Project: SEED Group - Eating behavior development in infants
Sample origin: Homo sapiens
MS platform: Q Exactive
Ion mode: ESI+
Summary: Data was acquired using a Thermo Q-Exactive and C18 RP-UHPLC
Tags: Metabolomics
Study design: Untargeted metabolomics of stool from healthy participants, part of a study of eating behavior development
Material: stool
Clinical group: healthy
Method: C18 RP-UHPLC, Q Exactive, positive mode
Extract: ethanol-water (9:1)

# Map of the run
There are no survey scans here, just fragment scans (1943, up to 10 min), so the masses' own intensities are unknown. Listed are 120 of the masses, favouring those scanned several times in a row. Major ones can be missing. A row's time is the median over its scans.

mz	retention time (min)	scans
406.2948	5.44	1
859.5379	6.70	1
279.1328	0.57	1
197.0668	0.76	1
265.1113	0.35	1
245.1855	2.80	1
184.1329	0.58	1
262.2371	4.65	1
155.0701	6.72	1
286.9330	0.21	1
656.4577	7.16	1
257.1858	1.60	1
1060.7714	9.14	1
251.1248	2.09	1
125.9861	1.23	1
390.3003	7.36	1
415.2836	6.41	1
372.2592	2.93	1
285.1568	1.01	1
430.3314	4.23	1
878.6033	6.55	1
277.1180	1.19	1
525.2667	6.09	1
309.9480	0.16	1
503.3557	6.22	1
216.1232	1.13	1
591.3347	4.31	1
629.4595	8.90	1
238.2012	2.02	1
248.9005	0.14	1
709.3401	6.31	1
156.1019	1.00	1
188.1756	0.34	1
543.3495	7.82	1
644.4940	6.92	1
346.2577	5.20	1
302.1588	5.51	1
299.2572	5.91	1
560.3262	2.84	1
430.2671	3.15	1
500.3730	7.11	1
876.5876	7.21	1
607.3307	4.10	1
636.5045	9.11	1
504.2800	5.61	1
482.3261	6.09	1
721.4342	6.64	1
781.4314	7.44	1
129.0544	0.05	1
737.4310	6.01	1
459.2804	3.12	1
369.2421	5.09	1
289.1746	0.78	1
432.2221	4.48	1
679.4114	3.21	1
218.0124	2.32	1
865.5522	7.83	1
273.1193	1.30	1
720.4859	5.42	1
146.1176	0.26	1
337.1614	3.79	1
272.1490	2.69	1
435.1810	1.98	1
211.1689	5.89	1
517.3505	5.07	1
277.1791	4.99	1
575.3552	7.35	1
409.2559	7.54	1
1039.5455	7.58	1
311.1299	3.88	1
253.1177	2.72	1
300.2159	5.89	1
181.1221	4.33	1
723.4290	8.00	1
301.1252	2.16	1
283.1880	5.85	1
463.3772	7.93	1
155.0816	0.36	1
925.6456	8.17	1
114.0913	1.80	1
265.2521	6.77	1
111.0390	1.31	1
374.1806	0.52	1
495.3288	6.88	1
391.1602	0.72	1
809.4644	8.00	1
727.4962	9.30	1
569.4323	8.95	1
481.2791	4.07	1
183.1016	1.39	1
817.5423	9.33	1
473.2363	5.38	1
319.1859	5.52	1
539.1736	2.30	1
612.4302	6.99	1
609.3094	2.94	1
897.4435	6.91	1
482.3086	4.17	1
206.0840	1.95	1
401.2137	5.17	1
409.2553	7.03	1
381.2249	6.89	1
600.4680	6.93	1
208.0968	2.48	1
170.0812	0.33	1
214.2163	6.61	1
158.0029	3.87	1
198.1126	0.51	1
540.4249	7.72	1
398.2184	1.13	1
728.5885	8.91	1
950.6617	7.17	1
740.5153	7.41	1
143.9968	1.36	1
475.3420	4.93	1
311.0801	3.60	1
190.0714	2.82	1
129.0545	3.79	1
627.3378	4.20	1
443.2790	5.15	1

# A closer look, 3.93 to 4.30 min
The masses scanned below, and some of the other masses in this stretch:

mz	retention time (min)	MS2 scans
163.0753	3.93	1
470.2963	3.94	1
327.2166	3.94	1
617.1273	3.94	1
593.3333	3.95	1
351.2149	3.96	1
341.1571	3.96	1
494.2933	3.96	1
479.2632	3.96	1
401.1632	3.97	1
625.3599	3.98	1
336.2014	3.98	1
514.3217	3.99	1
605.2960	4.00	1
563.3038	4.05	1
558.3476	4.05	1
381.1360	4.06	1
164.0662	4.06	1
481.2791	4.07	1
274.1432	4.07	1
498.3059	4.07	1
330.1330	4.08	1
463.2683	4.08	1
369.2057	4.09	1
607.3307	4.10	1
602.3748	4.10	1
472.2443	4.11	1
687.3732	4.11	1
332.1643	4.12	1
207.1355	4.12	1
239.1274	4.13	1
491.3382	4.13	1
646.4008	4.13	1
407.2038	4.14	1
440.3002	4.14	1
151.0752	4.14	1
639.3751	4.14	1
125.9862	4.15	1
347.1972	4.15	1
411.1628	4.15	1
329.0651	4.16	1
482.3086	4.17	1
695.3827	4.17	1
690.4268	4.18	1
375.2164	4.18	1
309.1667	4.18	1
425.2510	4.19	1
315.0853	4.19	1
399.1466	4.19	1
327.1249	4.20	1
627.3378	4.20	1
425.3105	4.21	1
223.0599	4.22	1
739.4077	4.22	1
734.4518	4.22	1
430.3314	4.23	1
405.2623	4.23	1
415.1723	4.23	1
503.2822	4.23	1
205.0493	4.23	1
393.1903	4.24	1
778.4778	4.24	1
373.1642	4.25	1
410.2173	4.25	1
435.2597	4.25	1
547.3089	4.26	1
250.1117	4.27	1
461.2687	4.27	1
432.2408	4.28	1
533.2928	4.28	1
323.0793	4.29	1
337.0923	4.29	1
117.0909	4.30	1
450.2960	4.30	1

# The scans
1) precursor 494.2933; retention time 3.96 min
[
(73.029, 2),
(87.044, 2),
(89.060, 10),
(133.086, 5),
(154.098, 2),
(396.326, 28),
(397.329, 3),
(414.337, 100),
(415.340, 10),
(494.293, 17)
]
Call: Best ion formula, uncertain: C27H44NO5S+.
Peak formulas, by exact mass:
494.293: precursor
414.337: C27H44NO2+ loss of SO3
396.326: C27H42NO+ loss of H2O4S

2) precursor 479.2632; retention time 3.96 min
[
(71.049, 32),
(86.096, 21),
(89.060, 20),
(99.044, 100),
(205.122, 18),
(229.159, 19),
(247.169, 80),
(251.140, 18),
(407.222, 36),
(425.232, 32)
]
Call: Formula only (level 4): ion C26H39O8+; adduct uncertain.
Peak formulas, by exact mass:
425.232: C26H33O5+ loss of 3 H2O
407.222: C26H31O4+
247.169: C16H23O2+
229.159: C16H21O+
205.122: C13H17O2+
99.044: C5H7O2+
89.060: C4H9O2+
71.049: C4H7O+

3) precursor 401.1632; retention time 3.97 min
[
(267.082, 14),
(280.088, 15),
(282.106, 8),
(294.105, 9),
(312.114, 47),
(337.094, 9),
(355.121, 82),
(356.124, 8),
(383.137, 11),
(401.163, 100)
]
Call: Ion C22H26ClN2O3+, likely [M+H]+ of C22H25ClN2O3; structure open.
Peak formulas, by exact mass:
401.163: precursor
355.121: C20H20ClN2O2+ loss of C2H6O
312.114: C19H19ClNO+ loss of C3H7NO2
294.105: C19H17ClN+
280.088: C18H15ClN+
267.082: C17H14ClN+•
Chance of each structure for C22H25ClN2O3 [M+H]+:
CCOC(=O)N1CCC(C2(O)c3ccc(Cl)cc3CCc3cccnc32)CC1 29%
CCOC(=O)N1CCC(C2c3ccc(Cl)cc3C(O)Cc3cccnc32)CC1 9%
CCOC(=O)N1CCC(O)(C2c3ccc(Cl)cc3CCc3cccnc32)CC1 8%
none of these 54%

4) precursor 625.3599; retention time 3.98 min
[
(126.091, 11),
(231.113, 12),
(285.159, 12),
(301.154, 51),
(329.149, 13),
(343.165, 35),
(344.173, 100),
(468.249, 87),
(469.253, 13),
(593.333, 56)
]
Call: Ion C34H49N4O7+, likely [M+H]+ of C34H48N4O7; structure open.
Peak formulas, by exact mass:
593.333: C33H45N4O6+ loss of CH4O
468.249: C26H34N3O5+
344.173: C19H24N2O4+•
343.165: C19H23N2O4+
329.149: C18H21N2O4+
301.154: C17H21N2O3+
285.159: C17H21N2O2+
231.113: C13H15N2O2+
126.091: C7H12NO+

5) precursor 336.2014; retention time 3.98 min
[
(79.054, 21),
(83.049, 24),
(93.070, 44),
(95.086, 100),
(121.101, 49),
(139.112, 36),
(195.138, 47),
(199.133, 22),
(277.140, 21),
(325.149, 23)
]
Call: Ion C15H30NO7+, likely [M+NH4]+ of C15H26O7; structure open.
Peak formulas, by exact mass:
199.133: C11H19O3+
195.138: C12H19O2+
139.112: C9H15O+
95.086: C7H11+
93.070: C7H9+
83.049: C5H7O+
79.054: C6H7+

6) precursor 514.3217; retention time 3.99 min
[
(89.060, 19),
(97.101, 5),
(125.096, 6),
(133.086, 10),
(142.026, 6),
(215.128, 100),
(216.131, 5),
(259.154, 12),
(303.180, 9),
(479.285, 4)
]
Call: Ion C23H48NO11+, likely [M+NH4]+ of C23H44O11; structure open.
Peak formulas, by exact mass:
259.154: C13H23O5+
215.128: C11H19O4+
133.086: C6H13O3+
125.096: C8H13O+
97.101: C7H13+
89.060: C4H9O2+
Chance of each structure for C23H44O11 [M+NH4]+:
O=C(O)CCCCCCCC(=O)OCCOCCOCCOCCOCCOCCOCCO (in silico) 15%
O=C(CCCCCCCC(=O)OCCOCCOCCOCCO)OCCOCCOCCO (in silico) 7%
none of these 78%

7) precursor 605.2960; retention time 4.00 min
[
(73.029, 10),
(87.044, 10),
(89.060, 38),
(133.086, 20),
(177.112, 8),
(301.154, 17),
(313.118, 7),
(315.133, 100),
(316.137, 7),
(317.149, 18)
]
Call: Ion formula C33H41N4O7+; adduct and structure open.
Peak formulas, by exact mass:
317.149: C17H21N2O4+
315.133: C17H19N2O4+
313.118: C17H17N2O4+
301.154: C17H21N2O3+
87.044: C4H7O2+
73.029: C3H5O2+

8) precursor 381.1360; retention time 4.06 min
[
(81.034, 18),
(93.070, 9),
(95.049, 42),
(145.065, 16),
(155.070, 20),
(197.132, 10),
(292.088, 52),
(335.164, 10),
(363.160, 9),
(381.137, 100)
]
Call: By mass alone: 155.070 C8H11O3+, 93.070 C7H9+, 81.034 C5H5O+.

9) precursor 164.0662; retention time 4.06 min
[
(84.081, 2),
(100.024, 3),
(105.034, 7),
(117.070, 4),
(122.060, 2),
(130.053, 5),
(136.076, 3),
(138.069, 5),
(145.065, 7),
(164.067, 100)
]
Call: By mass alone: 117.070 C9H9+, 84.081 C5H10N+.

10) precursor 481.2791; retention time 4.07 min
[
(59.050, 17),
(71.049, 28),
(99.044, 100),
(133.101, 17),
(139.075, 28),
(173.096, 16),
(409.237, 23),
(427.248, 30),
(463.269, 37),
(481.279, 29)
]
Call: Best ion formula, uncertain: C26H41O8+.
Peak formulas, by exact mass:
481.279: precursor
463.269: C26H39O7+ loss of H2O
427.248: C26H35O5+ loss of 3 H2O
409.237: C26H33O4+
173.096: C12H13O+
139.075: C8H11O2+
133.101: C10H13+
99.044: C5H7O2+
71.049: C4H7O+
59.050: C3H7O+

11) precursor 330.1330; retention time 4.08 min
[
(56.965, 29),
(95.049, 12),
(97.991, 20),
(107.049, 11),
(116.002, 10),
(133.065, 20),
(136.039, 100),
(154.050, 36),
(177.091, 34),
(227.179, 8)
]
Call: Ion C18H20NO5+, likely [M+H]+ of C18H19NO5; structure open.
Peak formulas, by exact mass:
177.091: C11H13O2+
154.050: C7H8NO3+
136.039: C7H6NO2+
133.065: C9H9O+
107.049: C7H7O+
95.049: C6H7O+

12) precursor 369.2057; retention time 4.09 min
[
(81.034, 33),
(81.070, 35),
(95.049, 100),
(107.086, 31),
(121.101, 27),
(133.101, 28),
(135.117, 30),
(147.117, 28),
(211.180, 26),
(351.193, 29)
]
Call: By mass alone: 147.117 C11H15+, 135.117 C10H15+, 133.101 C10H13+, 107.086 C8H11+, 95.049 C6H7O+, 81.070 C6H9+, 81.034 C5H5O+.

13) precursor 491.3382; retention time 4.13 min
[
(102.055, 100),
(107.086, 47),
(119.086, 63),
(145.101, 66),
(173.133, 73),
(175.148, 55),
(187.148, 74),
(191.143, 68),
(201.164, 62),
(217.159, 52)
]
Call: By mass alone: 173.133 C13H17+, 145.101 C11H13+, 119.086 C9H11+, 107.086 C8H11+, 102.055 C4H8NO2+.

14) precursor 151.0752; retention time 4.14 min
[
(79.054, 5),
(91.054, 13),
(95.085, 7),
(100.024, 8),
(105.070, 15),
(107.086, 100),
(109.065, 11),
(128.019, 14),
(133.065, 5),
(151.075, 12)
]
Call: Ion C9H11O2+, likely [M+H]+ of C9H10O2; structure open.
Peak formulas, by exact mass:
151.075: precursor
133.065: C9H9O+ loss of H2O
109.065: C7H9O+ loss of C2H2O
107.086: C8H11+ loss of CO2
105.070: C8H9+ loss of CH2O2
95.085: C7H11+ loss of C2O2
91.054: C7H7+ loss of C2H4O2
79.054: C6H7+ loss of C3H4O2
Chance of each structure for C9H10O2 [M+H]+:
3,4-Dimethylbenzoic acid, Cc1ccc(C(=O)O)cc1C 22%
Hydrocinnamic acid, O=C(O)CCc1ccccc1 9%
3,5-dimethylbenzoic acid, Cc1cc(C)cc(C(=O)O)c1 8%
2,3-dimethylbenzoic acid, Cc1cccc(C(=O)O)c1C 7%
2,4-dimethylbenzoic acid, Cc1ccc(C(=O)O)c(C)c1 5%
none of these 49%

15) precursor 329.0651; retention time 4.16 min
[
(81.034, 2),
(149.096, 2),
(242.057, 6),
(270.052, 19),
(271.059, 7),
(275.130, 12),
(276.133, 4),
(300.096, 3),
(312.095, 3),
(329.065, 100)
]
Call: Best ion formula, uncertain: C17H13O7+.
Peak formulas, by exact mass:
329.065: precursor
271.059: C15H11O5+ loss of C2H2O2
270.052: C15H10O5+•
242.057: C14H10O4+•
81.034: C5H5O+
Chance of each structure for C17H12O7 [M+H]+:
2-[4-(5,7-dihydroxy-4-oxochromen-3-yl)phenoxy]acetic acid, O=C(O)COc1ccc(-c2coc3cc(O)cc(O)c3c2=O)cc1 15%
2-[4-(5,7-dihydroxy-4-oxochromen-2-yl)phenoxy]acetic acid, O=C(O)COc1ccc(-c2cc(=O)c3c(O)cc(O)cc3o2)cc1 15%
O=C(O)COc1cc(O)c2c(=O)cc(-c3ccc(O)cc3)oc2c1 9%
O=C(O)COc1cc(O)c2c(=O)c(-c3ccc(O)cc3)coc2c1 4%
2-(5,7-dihydroxy-4-oxo-2-phenylchromen-6-yl)oxyacetic acid, O=C(O)COc1c(O)cc2oc(-c3ccccc3)cc(=O)c2c1O 4%
none of these 53%

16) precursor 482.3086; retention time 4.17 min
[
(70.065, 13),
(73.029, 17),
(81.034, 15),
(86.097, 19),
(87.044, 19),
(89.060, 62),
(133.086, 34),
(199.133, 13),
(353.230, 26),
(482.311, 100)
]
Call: Best ion formula, uncertain: C26H44NO7+. This scan alone may not settle the call.
Peak formulas, by exact mass:
482.311: precursor
199.133: C11H19O3+
87.044: C4H7O2+
86.097: C5H12N+
81.034: C5H5O+
73.029: C3H5O2+
70.065: C4H8N+

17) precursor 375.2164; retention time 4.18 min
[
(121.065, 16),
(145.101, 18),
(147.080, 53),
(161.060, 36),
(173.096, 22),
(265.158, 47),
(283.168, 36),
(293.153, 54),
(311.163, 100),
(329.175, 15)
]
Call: Ion C22H31O5+, likely [M+H]+ of C22H30O5; structure open.
Peak formulas, by exact mass:
329.175: C20H25O4+ loss of C2H6O
311.163: C20H23O3+
293.153: C20H21O2+
283.168: C19H23O2+ loss of C3H8O3
265.158: C19H21O+
173.096: C12H13O+
161.060: C10H9O2+
147.080: C10H11O+
145.101: C11H13+
121.065: C8H9O+

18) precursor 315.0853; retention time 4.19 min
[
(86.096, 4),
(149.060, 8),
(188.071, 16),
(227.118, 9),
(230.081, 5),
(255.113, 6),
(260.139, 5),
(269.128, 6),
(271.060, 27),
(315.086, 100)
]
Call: By mass alone: 86.096 C5H12N+.

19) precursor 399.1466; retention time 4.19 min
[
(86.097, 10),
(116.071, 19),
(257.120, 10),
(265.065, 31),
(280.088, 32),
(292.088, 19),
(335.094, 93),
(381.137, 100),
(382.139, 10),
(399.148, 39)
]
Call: [M+H]+ of C22H23ClN2O3; a weak lead is CCOC(=O)N1CCC(=C2c3ccc(Cl)cc3C(O)Cc3cccnc32)CC1 or something close to it. Class: Benzazepines.
Peak formulas, by exact mass:
399.148: precursor
381.137: C22H22ClN2O2+ loss of H2O
335.094: C20H16ClN2O+
292.088: C19H15ClN+
280.088: C18H15ClN+
265.065: C17H12ClN+•
116.071: C5H10NO2+
86.097: C5H12N+
Chance of each structure for C22H23ClN2O3 [M+H]+:
CCOC(=O)N1CCC(=C2c3ccc(Cl)cc3C(O)Cc3cccnc32)CC1 21%
CCOC(=O)N1CCC(=C2c3ccc(Cl)cc3CC(O)c3cccnc32)CC1 8%
none of these 71%

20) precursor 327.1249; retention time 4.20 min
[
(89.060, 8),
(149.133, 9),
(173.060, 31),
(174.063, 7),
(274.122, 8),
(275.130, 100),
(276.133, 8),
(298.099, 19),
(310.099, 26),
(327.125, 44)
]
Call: Ion C19H20ClN2O+, likely [M+H]+ of C19H19ClN2O; structure open.

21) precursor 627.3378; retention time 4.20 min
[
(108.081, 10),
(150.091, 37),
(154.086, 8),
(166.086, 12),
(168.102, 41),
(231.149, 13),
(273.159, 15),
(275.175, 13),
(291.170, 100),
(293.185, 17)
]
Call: Ion formula C33H47N4O8+; adduct and structure open. Class: Tetrapyrroles and derivatives.
Peak formulas, by exact mass:
293.185: C16H25N2O3+
291.170: C16H23N2O3+
275.175: C16H23N2O2+
273.159: C16H21N2O2+
231.149: C14H19N2O+
168.102: C9H14NO2+
166.086: C9H12NO2+
154.086: C8H12NO2+
150.091: C9H12NO+
108.081: C7H10N+

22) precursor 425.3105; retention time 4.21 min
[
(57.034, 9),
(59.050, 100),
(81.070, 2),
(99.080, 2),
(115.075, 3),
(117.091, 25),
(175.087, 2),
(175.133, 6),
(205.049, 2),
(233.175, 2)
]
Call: [M+H]+ of PPG (7) (C21H44O8); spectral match. CC(O)COC(C)COC(C)COC(C)COC(C)COC(C)COC(C)CO.
Peak formulas, by exact mass:
233.175: C12H25O4+
175.133: C9H19O3+
117.091: C6H13O2+
115.075: C6H11O2+
99.080: C6H11O+
59.050: C3H7O+
57.034: C3H5O+

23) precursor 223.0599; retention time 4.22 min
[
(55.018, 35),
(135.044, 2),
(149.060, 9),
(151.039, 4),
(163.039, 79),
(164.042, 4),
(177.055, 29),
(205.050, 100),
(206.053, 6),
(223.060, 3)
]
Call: Ion formula C11H11O5+; adduct and structure open.
Peak formulas, by exact mass:
223.060: precursor
205.050: C11H9O4+ loss of H2O
177.055: C10H9O3+ loss of CH2O2
163.039: C9H7O3+ loss of C2H4O2
151.039: C8H7O3+ loss of C3H4O2
149.060: C9H9O2+ loss of C2H2O3
55.018: C3H3O+

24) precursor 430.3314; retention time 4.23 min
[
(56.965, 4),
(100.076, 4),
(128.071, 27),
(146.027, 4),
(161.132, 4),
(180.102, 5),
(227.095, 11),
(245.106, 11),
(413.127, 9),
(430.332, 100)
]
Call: Best ion formula, uncertain: C27H44NO3+.
Peak formulas, by exact mass:
430.332: precursor
180.102: C10H14NO2+
161.132: C12H17+
128.071: C6H10NO2+
100.076: C5H10NO+

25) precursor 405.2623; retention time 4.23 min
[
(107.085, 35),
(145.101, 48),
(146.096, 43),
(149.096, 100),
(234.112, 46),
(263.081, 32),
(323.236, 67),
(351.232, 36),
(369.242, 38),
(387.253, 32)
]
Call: Mass differences fit H2O to 387.253, 2 H2O to 369.242, 3 H2O to 351.232. By mass alone: 149.096 C10H13O+, 146.096 C10H12N+, 145.101 C11H13+, 107.085 C8H11+.

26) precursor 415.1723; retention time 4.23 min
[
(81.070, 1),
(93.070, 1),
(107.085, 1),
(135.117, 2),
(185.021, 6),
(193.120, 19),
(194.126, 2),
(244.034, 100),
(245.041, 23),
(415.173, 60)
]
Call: Ion C21H28NaO7+, likely [M+Na]+ of C21H28O7; structure open. Class: Coumarins and derivatives.
Peak formulas, by exact mass:
415.173: precursor
245.041: C11H10NaO5+
244.034: C11H9NaO5+•
193.120: C10H18NaO2+
185.021: C9H6NaO3+
Chance of each structure for C21H28O7 [M+Na]+:
CC(=CCOc1c(CCC(=O)O)c(O)cc2occc12)CCC(O)C(C)(C)O 14%
COc1cc2ccc(=O)oc2c(OC)c1OCC=C(C)CCC(O)C(C)(C)O (in silico) 12%
Altissimacoumarin C, COc1cc2ccc(=O)oc2c(OC)c1OCC(O)C(C)(O)CCC=C(C)C 5%
none of these 69%

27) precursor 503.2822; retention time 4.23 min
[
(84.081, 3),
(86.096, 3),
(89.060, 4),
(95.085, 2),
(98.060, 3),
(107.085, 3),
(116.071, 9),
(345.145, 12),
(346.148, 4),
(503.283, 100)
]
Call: By mass alone: 116.071 C5H10NO2+, 107.085 C8H11+, 95.085 C7H11+, 89.060 C4H9O2+, 86.096 C5H12N+, 84.081 C5H10N+.

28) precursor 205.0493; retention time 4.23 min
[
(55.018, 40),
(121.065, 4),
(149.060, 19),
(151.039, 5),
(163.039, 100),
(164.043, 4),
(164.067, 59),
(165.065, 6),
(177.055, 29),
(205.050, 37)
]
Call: Ion formula C11H9O4+; adduct and structure open.
Peak formulas, by exact mass:
205.050: precursor
177.055: C10H9O3+ loss of CO
163.039: C9H7O3+ loss of C2H2O
151.039: C8H7O3+ loss of C3H2O
149.060: C9H9O2+ loss of C2O2
121.065: C8H9O+ loss of C3O3
55.018: C3H3O+

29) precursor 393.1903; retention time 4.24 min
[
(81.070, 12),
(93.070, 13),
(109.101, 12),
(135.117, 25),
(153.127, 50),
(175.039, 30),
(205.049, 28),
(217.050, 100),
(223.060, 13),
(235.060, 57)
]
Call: Appears at about the same time as scan 26, and together they fit one molecule, C21H28O7, as [M+Na]+ there and [M+H]+ here. The ion is then C21H29O7+.
Peak formulas, by exact mass:
235.060: C12H11O5+
223.060: C11H11O5+
217.050: C12H9O4+
205.049: C11H9O4+
175.039: C10H7O3+
153.127: C10H17O+
135.117: C10H15+
109.101: C8H13+
93.070: C7H9+
81.070: C6H9+
Chance of each structure for C21H28O7 [M+H]+:
CC(=CCOc1c(CCC(=O)O)c(O)cc2occc12)CCC(O)C(C)(C)O 6%
Cochlearol P, CC12CCC(O)C(C)(C)C1CCC(CC(=O)c1cc(O)ccc1O)(C(=O)O)O2 4%
none of these 90%

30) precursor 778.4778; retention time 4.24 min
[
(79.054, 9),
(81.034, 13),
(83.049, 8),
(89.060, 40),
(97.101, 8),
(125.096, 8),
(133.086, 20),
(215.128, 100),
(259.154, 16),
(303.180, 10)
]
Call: Ion C35H72NO17+, likely [M+NH4]+ of C35H68O17; structure open.
Peak formulas, by exact mass:
303.180: C15H27O6+
259.154: C13H23O5+
215.128: C11H19O4+
133.086: C6H13O3+
125.096: C8H13O+
97.101: C7H13+
89.060: C4H9O2+
83.049: C5H7O+
81.034: C5H5O+
79.054: C6H7+
Chance of each structure for C35H68O17 [M+NH4]+:
O=C(O)CCCCCCCC(=O)OCCOCCOCCOCCOCCOCCOCCOCCOCCOCCOCCOCCOCCO (in silico) 22%
none of these 78%

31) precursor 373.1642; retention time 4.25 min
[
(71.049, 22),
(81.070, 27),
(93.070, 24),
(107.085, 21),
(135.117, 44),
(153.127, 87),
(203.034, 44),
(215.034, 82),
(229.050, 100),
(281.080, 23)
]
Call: By mass alone: 153.127 C10H17O+, 135.117 C10H15+, 107.085 C8H11+, 93.070 C7H9+, 81.070 C6H9+, 71.049 C4H7O+.

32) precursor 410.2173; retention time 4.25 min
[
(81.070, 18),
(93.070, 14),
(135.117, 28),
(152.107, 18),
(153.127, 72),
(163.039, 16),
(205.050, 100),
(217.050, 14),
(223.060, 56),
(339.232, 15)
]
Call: Appears at about the same time as scan 26, and the two masses fit one molecule, C21H28O7, as [M+Na]+ there and [M+NH4]+ here. That would make the ion C21H32NO7+.
Peak formulas, by exact mass:
223.060: C11H11O5+
217.050: C12H9O4+
205.050: C11H9O4+
163.039: C9H7O3+
153.127: C10H17O+
152.107: C9H14NO+
135.117: C10H15+
93.070: C7H9+
81.070: C6H9+
Chance of each structure for C21H28O7 [M+NH4]+:
CC(=CCOc1c(CCC(=O)O)c(O)cc2occc12)CCC(O)C(C)(C)O 22%
none of these 78%

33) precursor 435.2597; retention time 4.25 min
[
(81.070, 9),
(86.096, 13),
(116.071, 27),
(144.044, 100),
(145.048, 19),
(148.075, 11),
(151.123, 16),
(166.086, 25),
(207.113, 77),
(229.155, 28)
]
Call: Best ion formula, uncertain: C22H35N4O5+.
Peak formulas, by exact mass:
229.155: C11H21N2O3+
207.113: C11H15N2O2+
166.086: C9H12NO2+
151.123: C9H15N2+
148.075: C9H10NO+
144.044: C9H6NO+
116.071: C5H10NO2+
86.096: C5H12N+
81.070: C6H9+

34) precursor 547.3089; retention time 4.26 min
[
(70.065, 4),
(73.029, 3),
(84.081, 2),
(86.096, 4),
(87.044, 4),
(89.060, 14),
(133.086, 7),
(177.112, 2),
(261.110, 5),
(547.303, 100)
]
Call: By mass alone: 89.060 C4H9O2+, 87.044 C4H7O2+, 86.096 C5H12N+, 84.081 C5H10N+, 73.029 C3H5O2+, 70.065 C4H8N+.

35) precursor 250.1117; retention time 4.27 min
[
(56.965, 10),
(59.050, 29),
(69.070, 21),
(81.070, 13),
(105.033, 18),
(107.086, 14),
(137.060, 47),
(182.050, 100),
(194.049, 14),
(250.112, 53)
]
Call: Mass differences fit C4H8 to 194.049, C5H8 to 182.050. By mass alone: 107.086 C8H11+, 81.070 C6H9+, 69.070 C5H9+, 59.050 C3H7O+.

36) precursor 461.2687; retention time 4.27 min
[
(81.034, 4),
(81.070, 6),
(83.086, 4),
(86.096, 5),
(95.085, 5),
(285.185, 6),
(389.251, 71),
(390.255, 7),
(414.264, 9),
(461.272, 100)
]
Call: By mass alone: 95.085 C7H11+, 86.096 C5H12N+, 83.086 C6H11+, 81.070 C6H9+, 81.034 C5H5O+.

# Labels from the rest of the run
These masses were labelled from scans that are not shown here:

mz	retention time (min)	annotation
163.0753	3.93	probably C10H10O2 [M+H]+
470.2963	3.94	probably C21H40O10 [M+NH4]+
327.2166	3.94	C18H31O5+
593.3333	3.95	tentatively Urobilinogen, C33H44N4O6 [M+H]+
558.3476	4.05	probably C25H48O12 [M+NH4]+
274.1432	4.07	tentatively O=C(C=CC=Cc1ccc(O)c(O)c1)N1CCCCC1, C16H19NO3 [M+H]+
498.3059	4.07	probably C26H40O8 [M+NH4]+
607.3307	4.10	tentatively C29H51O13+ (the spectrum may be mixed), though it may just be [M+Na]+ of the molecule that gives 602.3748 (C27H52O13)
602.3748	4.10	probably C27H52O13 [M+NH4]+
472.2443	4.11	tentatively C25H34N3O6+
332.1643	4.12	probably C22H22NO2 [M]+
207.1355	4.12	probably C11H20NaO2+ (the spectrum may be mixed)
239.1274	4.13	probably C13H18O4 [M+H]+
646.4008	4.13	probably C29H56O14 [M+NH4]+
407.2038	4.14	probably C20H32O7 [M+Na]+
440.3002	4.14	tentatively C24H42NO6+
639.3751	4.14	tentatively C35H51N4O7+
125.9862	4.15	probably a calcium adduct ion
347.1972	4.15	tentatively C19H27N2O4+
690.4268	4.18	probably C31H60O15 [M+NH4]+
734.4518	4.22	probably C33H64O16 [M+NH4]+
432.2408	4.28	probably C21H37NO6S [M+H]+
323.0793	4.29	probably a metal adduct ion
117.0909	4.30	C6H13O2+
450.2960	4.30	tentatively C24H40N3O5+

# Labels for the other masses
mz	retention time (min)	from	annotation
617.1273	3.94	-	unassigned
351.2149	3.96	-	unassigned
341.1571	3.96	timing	probably [M+Na]+ of the molecule that gives 336.2014 (C15H26O7)
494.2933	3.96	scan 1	tentatively C27H44NO5S+
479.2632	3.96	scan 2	C26H39O8+
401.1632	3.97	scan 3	probably C22H25ClN2O3 [M+H]+
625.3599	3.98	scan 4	probably C34H48N4O7 [M+H]+
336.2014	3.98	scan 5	probably C15H26O7 [M+NH4]+
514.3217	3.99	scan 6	probably C23H44O11 [M+NH4]+
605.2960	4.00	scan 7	C33H41N4O7+
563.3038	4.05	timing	probably [M+Na]+ of the molecule that gives 558.3476 (C25H48O12)
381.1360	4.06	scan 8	unassigned
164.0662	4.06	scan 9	unassigned
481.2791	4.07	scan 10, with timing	probably [M+H]+ of the molecule that gives 498.3059 (C26H40O8)
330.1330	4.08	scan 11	probably C18H19NO5 [M+H]+
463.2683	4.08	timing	probably [M+H-H2O]+ of the molecule that gives 498.3059 (C26H40O8)
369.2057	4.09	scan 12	unassigned
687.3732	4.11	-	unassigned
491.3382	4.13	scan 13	unassigned
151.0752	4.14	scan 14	probably C9H10O2 [M+H]+
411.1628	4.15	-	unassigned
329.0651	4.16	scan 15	tentatively C17H13O7+
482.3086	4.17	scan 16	tentatively C26H44NO7+
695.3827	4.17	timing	probably [M+Na]+ of the molecule that gives 690.4268 (C31H60O15)
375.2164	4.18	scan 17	probably C22H30O5 [M+H]+
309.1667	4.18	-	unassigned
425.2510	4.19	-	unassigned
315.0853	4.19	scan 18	unassigned
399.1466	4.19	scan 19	tentatively CCOC(=O)N1CCC(=C2c3ccc(Cl)cc3C(O)Cc3cccnc32)CC1 or an isomer, C22H23ClN2O3 [M+H]+
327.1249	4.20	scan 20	probably C19H19ClN2O [M+H]+
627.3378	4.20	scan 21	C33H47N4O8+
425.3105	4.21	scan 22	putatively PPG (7), C21H44O8 [M+H]+, usually a lab contaminant
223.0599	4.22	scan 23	C11H11O5+
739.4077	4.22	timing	probably [M+Na]+ of the molecule that gives 734.4518 (C33H64O16)
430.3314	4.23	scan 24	tentatively C27H44NO3+
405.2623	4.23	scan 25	unassigned
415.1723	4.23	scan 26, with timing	probably [M+Na]+ of the molecule that gives 393.1903 (C21H28O7)
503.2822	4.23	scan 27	unassigned
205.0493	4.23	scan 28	C11H9O4+
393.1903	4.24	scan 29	probably C21H28O7 [M+H]+
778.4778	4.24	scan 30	probably C35H68O17 [M+NH4]+
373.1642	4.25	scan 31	unassigned
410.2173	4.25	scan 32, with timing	probably [M+NH4]+ of the molecule that gives 393.1903 (C21H28O7)
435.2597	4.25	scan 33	tentatively C22H35N4O5+
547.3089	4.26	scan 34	unassigned
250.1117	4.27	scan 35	unassigned
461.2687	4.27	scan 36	unassigned
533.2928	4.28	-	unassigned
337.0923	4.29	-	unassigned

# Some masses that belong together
- At 3.98 min, 2 masses probably come from one molecule, C15H26O7: 336.2014 [M+NH4]+ and 341.1571 [M+Na]+.
- At 4.05 min, 2 masses probably come from one molecule, C25H48O12: 558.3476 [M+NH4]+ and 563.3038 [M+Na]+.
- At 4.07 min, 3 masses probably come from one molecule, C26H40O8: 498.3059 [M+NH4]+, 481.2791 [M+H]+ and 463.2683 [M+H-H2O]+.
- At 4.18 min, 2 masses probably come from one molecule, C31H60O15: 690.4268 [M+NH4]+ and 695.3827 [M+Na]+.
- At 4.22 min, 2 masses probably come from one molecule, C33H64O16: 734.4518 [M+NH4]+ and 739.4077 [M+Na]+.
- At 4.24 min, 3 masses probably come from one molecule, C21H28O7: 393.1903 [M+H]+, 415.1723 [M+Na]+ and 410.2173 [M+NH4]+.